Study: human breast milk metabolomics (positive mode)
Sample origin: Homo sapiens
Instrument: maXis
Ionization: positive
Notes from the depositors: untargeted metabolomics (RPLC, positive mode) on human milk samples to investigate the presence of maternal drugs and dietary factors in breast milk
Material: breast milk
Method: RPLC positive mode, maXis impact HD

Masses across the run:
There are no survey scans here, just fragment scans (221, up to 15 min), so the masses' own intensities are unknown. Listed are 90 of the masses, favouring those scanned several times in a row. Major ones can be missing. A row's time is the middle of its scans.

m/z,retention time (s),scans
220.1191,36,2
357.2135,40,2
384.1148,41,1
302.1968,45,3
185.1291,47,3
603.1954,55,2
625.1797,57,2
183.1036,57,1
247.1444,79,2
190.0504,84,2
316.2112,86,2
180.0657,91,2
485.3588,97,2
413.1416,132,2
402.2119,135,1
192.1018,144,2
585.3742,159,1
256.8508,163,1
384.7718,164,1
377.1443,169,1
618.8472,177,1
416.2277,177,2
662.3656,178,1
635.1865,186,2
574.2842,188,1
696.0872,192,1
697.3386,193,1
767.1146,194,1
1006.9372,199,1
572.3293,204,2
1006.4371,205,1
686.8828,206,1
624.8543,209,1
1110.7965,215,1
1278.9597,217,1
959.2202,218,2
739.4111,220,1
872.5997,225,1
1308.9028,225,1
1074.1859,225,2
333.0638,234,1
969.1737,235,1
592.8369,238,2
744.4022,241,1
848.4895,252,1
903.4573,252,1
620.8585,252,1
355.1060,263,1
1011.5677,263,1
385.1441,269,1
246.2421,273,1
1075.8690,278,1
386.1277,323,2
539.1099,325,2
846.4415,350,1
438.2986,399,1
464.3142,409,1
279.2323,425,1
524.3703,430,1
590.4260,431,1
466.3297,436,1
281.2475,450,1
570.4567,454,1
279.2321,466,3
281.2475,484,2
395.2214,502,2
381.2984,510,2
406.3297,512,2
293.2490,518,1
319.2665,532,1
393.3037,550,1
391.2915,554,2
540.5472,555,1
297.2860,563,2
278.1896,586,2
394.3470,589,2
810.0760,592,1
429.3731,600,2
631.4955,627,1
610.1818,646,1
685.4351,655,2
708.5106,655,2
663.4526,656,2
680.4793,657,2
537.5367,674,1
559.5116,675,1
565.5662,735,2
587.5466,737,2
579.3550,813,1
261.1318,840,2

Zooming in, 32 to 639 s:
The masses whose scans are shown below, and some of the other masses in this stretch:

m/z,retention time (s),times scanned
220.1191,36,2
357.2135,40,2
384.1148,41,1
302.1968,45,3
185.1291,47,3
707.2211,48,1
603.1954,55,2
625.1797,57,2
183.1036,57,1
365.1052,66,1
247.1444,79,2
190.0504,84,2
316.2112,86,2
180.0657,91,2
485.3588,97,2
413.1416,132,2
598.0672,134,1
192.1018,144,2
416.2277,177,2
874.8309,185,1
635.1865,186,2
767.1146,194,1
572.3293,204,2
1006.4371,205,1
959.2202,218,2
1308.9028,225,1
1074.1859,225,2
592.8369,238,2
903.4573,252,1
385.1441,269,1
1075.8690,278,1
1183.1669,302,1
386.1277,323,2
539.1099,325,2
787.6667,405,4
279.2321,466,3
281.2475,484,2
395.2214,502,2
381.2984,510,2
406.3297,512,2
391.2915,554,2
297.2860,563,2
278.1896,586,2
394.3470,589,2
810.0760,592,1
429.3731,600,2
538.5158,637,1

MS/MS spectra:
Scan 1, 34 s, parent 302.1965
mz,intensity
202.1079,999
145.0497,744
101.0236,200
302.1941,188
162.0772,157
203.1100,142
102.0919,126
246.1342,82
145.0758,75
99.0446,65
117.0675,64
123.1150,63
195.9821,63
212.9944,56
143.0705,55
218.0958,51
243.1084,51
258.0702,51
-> Ion formula probably C15H28NO5+. Estimated probability 0.63.
Assigned peaks:
- 302.1941 = C15H28NO5+ precursor
- 246.1342 = C11H20NO5+ (C4H8 lost)
- 202.1079 = C9H16NO4+
- 162.0772 = C6H12NO4+
- 145.0497 = C6H9O4+
- 143.0705 = C7H11O3+
- 102.0919 = C5H12NO+
- 101.0236 = C4H5O3+
- 99.0446 = C5H7O2+
Possible structures for C15H27NO5 [M+H]+ (probability):
- CC1(C)CC(O)CC(C)(C)N1CCOC(=O)CCC(=O)O, p=10%
- CC1(C)CC(O)CC(C)(C)N1CCOC(=O)CCOC=O, p=8%
- not listed, p=82%

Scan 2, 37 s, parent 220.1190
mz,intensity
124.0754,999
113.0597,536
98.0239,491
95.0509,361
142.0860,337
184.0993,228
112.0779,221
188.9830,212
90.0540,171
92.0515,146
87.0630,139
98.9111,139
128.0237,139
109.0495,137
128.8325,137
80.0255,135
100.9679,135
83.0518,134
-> Tentatively pantothenic acid, CC(C)(CO)C(O)C(=O)NCCC(=O)O (C9H17NO5, [M+H]+).

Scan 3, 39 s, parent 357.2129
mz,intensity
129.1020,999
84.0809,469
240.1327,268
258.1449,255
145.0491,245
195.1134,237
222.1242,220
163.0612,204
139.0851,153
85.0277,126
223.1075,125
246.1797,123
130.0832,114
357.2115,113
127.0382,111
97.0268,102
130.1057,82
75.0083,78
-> Composition C16H29N4O5+; not identified further. A better scan would help confirm this. Estimated probability 0.95.
Assigned peaks:
- 357.2115 = C16H29N4O5+ precursor
- 258.1449 = C11H20N3O4+ (C5H9NO lost)
- 246.1797 = C11H24N3O3+
- 240.1327 = C11H18N3O3+
- 223.1075 = C11H15N2O3+
- 222.1242 = C11H16N3O2+
- 195.1134 = C10H15N2O2+
- 145.0491 = C6H9O4+
- 129.1020 = C6H13N2O+
- 127.0382 = C6H7O3+
- 85.0277 = C4H5O2+
- 84.0809 = C5H10N+
- 75.0083 = C2H3O3+
Possible structures (probability):
- Glu-Lys-Val, CC(C)C(NC(=O)C(CCCCN)NC(=O)C(N)CCC(=O)O)C(=O)O as [M+H-H2O]+, p=16%
- CC(C)C(NC(=O)C(CCCCN)NC(=O)C1CCC(=O)N1)C(=O)O as [M+H]+ (in silico), p=10%
- not listed, p=74%

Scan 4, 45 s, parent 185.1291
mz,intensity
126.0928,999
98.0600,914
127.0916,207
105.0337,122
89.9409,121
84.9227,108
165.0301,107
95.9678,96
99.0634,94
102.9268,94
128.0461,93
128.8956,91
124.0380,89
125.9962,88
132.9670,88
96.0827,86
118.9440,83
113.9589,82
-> C9H17N2O2+; most likely C9H16N2O2 as [M+H]+. No structure assigned. Estimated probability 0.80.
Assigned peaks:
- 126.0928 = C7H12NO+ (C2H5NO lost)
- 98.0600 = C5H8NO+ (C4H9NO lost)
Possible structures for C9H16N2O2 [M+H]+ (probability):
- N-[3-(2-oxopyrrolidin-1-yl)propyl]acetamide, CC(=O)NCCCN1CCCC1=O, p=44%
- CCC1ON(C)C2CN(C)C(=O)C12, p=10%
- not listed, p=46%

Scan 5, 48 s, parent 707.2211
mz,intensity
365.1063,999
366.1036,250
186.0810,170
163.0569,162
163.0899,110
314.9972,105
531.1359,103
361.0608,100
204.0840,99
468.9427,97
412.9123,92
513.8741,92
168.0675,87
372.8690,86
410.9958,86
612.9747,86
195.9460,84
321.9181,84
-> Ion formula probably C24H44NaO22+. A better scan would help confirm this. Estimated probability 0.78.

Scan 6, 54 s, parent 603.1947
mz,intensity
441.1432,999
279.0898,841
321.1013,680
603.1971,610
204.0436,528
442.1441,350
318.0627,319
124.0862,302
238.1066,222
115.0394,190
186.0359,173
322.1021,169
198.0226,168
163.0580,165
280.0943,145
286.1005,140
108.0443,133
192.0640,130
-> [M+H]+ of C24H34N4O12S; a weak lead is Cc1cc(C)nc(NS(=O)(=O)c2ccc(NC3OC(CO)C(OC4OC(CO)C(O)C(O)C4O)C(O)C3O)cc2)n1 or something close to it. Estimated probability 0.59. Likely class: Benzene and substituted derivatives.
Assigned peaks:
- 603.1971 = C24H35N4O12S+ precursor
- 198.0226 = C8H8NO3S+
- 163.0580 = C10H11S+
- 124.0862 = C6H10N3+
- 115.0394 = C5H7O3+
- 108.0443 = C6H6NO+

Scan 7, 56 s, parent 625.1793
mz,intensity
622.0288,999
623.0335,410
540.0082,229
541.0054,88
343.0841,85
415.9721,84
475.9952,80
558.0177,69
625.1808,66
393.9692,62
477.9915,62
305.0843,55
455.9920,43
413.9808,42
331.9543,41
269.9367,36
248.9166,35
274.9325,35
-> Elutes with scan 6, and together they fit one molecule, C24H34N4O12S, as [M+H]+ there and [M+Na]+ here. From this scan alone: Composition C28H33O16+; not identified further. Some main peaks are unassigned, so the spectrum may be mixed.

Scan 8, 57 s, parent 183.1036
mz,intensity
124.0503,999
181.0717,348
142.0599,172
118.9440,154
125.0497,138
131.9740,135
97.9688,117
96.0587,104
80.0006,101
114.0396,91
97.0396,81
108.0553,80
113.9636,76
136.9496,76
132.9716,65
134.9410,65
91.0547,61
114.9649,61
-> Fragments with one fitting formula: 91.0547 C7H7+.

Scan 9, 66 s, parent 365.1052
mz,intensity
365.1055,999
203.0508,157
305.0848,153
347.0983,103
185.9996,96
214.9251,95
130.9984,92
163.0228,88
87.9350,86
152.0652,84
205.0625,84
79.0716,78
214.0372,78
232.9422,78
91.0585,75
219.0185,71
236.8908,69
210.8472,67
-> Ion formula probably C12H22NaO11+.

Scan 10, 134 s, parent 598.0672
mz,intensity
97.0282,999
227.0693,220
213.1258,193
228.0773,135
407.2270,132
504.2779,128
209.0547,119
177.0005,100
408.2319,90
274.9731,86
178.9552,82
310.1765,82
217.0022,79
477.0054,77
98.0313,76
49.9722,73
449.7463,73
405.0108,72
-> [M+NH4]+ of C15H22N2O18P2; a weak lead is Uridine 5'-diphosphoglucuronic acid, O=C(O)C1OC(OP(=O)(O)OP(=O)(O)OCC2OC(n3ccc(=O)[nH]c3=O)C(O)C2O)C(O)C(O)C1O or something close to it. Estimated probability 0.69. Likely class: Pyrimidine nucleotides.
Assigned peaks:
- 209.0547 = C9H9N2O4+
- 97.0282 = C5H5O2+

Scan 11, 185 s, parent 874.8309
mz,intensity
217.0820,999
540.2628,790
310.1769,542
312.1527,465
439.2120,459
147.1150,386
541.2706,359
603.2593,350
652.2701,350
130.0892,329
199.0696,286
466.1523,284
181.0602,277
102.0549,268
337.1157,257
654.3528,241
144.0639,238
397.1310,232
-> Fragments with one fitting formula: 102.0549 C4H8NO2+.

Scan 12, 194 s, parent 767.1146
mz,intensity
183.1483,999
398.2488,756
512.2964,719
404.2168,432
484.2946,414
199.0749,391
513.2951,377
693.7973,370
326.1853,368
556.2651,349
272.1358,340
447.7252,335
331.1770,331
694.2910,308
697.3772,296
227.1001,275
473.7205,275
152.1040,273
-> Unassigned.

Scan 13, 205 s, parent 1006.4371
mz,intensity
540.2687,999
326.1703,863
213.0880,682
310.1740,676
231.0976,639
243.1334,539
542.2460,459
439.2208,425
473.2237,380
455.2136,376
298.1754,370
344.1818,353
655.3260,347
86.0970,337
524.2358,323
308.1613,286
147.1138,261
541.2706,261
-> Fragments with one fitting formula: 86.0970 C5H12N+.

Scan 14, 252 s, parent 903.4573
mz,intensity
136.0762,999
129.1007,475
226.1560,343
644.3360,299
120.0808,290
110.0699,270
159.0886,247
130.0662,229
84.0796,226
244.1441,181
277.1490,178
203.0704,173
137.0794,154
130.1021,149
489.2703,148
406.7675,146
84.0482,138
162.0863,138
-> Fragments with one fitting formula: 130.0662 C9H8N+, 84.0796 C5H10N+.

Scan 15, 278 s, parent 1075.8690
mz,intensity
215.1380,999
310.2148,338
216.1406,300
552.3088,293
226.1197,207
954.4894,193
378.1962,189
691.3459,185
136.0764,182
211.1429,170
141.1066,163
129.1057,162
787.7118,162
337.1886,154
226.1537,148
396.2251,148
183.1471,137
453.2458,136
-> Unknown.

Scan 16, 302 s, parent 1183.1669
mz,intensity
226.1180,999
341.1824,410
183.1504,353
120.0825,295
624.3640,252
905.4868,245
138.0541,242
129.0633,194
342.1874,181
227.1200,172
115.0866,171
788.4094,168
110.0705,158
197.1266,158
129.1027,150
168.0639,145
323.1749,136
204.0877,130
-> Fragments with one fitting formula: 115.0866 C5H11N2O+.

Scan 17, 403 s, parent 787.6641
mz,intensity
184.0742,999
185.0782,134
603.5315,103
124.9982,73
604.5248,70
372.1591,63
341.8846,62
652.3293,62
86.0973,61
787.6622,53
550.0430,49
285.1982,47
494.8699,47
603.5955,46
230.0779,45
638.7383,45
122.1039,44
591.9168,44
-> Tentatively the lipid SM 40:1;O2 (C45H91N2O6P, [M+H]+). Estimated probability 0.56.
Assigned peaks:
- 787.6622 = C45H92N2O6P+ precursor
- 230.0779 = C6H17NO6P+
- 124.9982 = C4HN2O3+
- 86.0973 = C5H12N+

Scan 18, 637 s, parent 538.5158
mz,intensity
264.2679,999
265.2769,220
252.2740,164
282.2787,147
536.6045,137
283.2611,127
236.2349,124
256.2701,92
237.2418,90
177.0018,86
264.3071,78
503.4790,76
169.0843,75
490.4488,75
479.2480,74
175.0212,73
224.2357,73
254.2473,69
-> Likely the lipid Cer 34:1;O2 (C34H67NO3, [M+H]+). Estimated probability 0.89.
Assigned peaks:
- 503.4790 = C34H63O2+ (H2O + NH3 lost)
- 283.2611 = C18H35O2+
- 282.2787 = C18H36NO+
- 264.2679 = C18H34N+
- 254.2473 = C16H32NO+
- 224.2357 = C15H30N+

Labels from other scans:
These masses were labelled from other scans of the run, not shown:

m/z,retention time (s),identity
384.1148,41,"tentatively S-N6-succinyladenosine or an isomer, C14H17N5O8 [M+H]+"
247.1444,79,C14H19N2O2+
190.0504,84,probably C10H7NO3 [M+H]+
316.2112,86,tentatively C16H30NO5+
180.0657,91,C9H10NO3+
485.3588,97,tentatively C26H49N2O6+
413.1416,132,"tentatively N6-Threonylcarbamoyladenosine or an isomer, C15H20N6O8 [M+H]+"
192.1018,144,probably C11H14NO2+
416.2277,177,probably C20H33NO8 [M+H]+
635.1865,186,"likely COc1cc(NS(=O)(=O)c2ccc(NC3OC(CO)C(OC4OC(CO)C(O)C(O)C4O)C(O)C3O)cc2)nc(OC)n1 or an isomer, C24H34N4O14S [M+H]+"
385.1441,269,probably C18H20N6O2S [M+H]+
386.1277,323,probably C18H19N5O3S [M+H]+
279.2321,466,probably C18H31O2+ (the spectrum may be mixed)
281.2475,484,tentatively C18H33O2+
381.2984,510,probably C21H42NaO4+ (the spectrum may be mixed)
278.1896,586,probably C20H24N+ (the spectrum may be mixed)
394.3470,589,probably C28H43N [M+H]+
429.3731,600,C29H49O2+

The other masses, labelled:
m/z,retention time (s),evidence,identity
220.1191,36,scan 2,"tentatively pantothenic acid, C9H17NO5 [M+H]+"
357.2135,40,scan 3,probably C16H29N4O5+
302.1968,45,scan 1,tentatively C15H28NO5+
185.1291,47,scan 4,probably C9H16N2O2 [M+H]+
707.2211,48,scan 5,tentatively C24H44NaO22+
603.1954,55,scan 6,"tentatively Cc1cc(C)nc(NS(=O)(=O)c2ccc(NC3OC(CO)C(OC4OC(CO)C(O)C(O)C4O)C(O)C3O)cc2)n1 or an isomer, C24H34N4O12S [M+H]+"
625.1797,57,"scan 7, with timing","probably C28H33O16+ (the spectrum may be mixed), though it may just be [M+Na]+ of the molecule that gives 603.1954 (C24H34N4O12S)"
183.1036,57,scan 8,unassigned
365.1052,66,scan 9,tentatively C12H22NaO11+
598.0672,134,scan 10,"tentatively Uridine 5'-diphosphoglucuronic acid or an isomer, C15H22N2O18P2 [M+NH4]+"
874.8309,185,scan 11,unassigned
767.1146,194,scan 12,unassigned
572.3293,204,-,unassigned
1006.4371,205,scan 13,unassigned
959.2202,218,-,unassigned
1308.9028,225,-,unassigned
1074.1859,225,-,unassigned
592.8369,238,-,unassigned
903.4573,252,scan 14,unassigned
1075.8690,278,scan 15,unassigned
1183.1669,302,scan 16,unassigned
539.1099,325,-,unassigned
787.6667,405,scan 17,"tentatively SM 40:1;O2, C45H91N2O6P [M+H]+"
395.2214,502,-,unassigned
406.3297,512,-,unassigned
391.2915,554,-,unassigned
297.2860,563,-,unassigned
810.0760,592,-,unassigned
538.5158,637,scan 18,"likely Cer 34:1;O2, C34H67NO3 [M+H]+"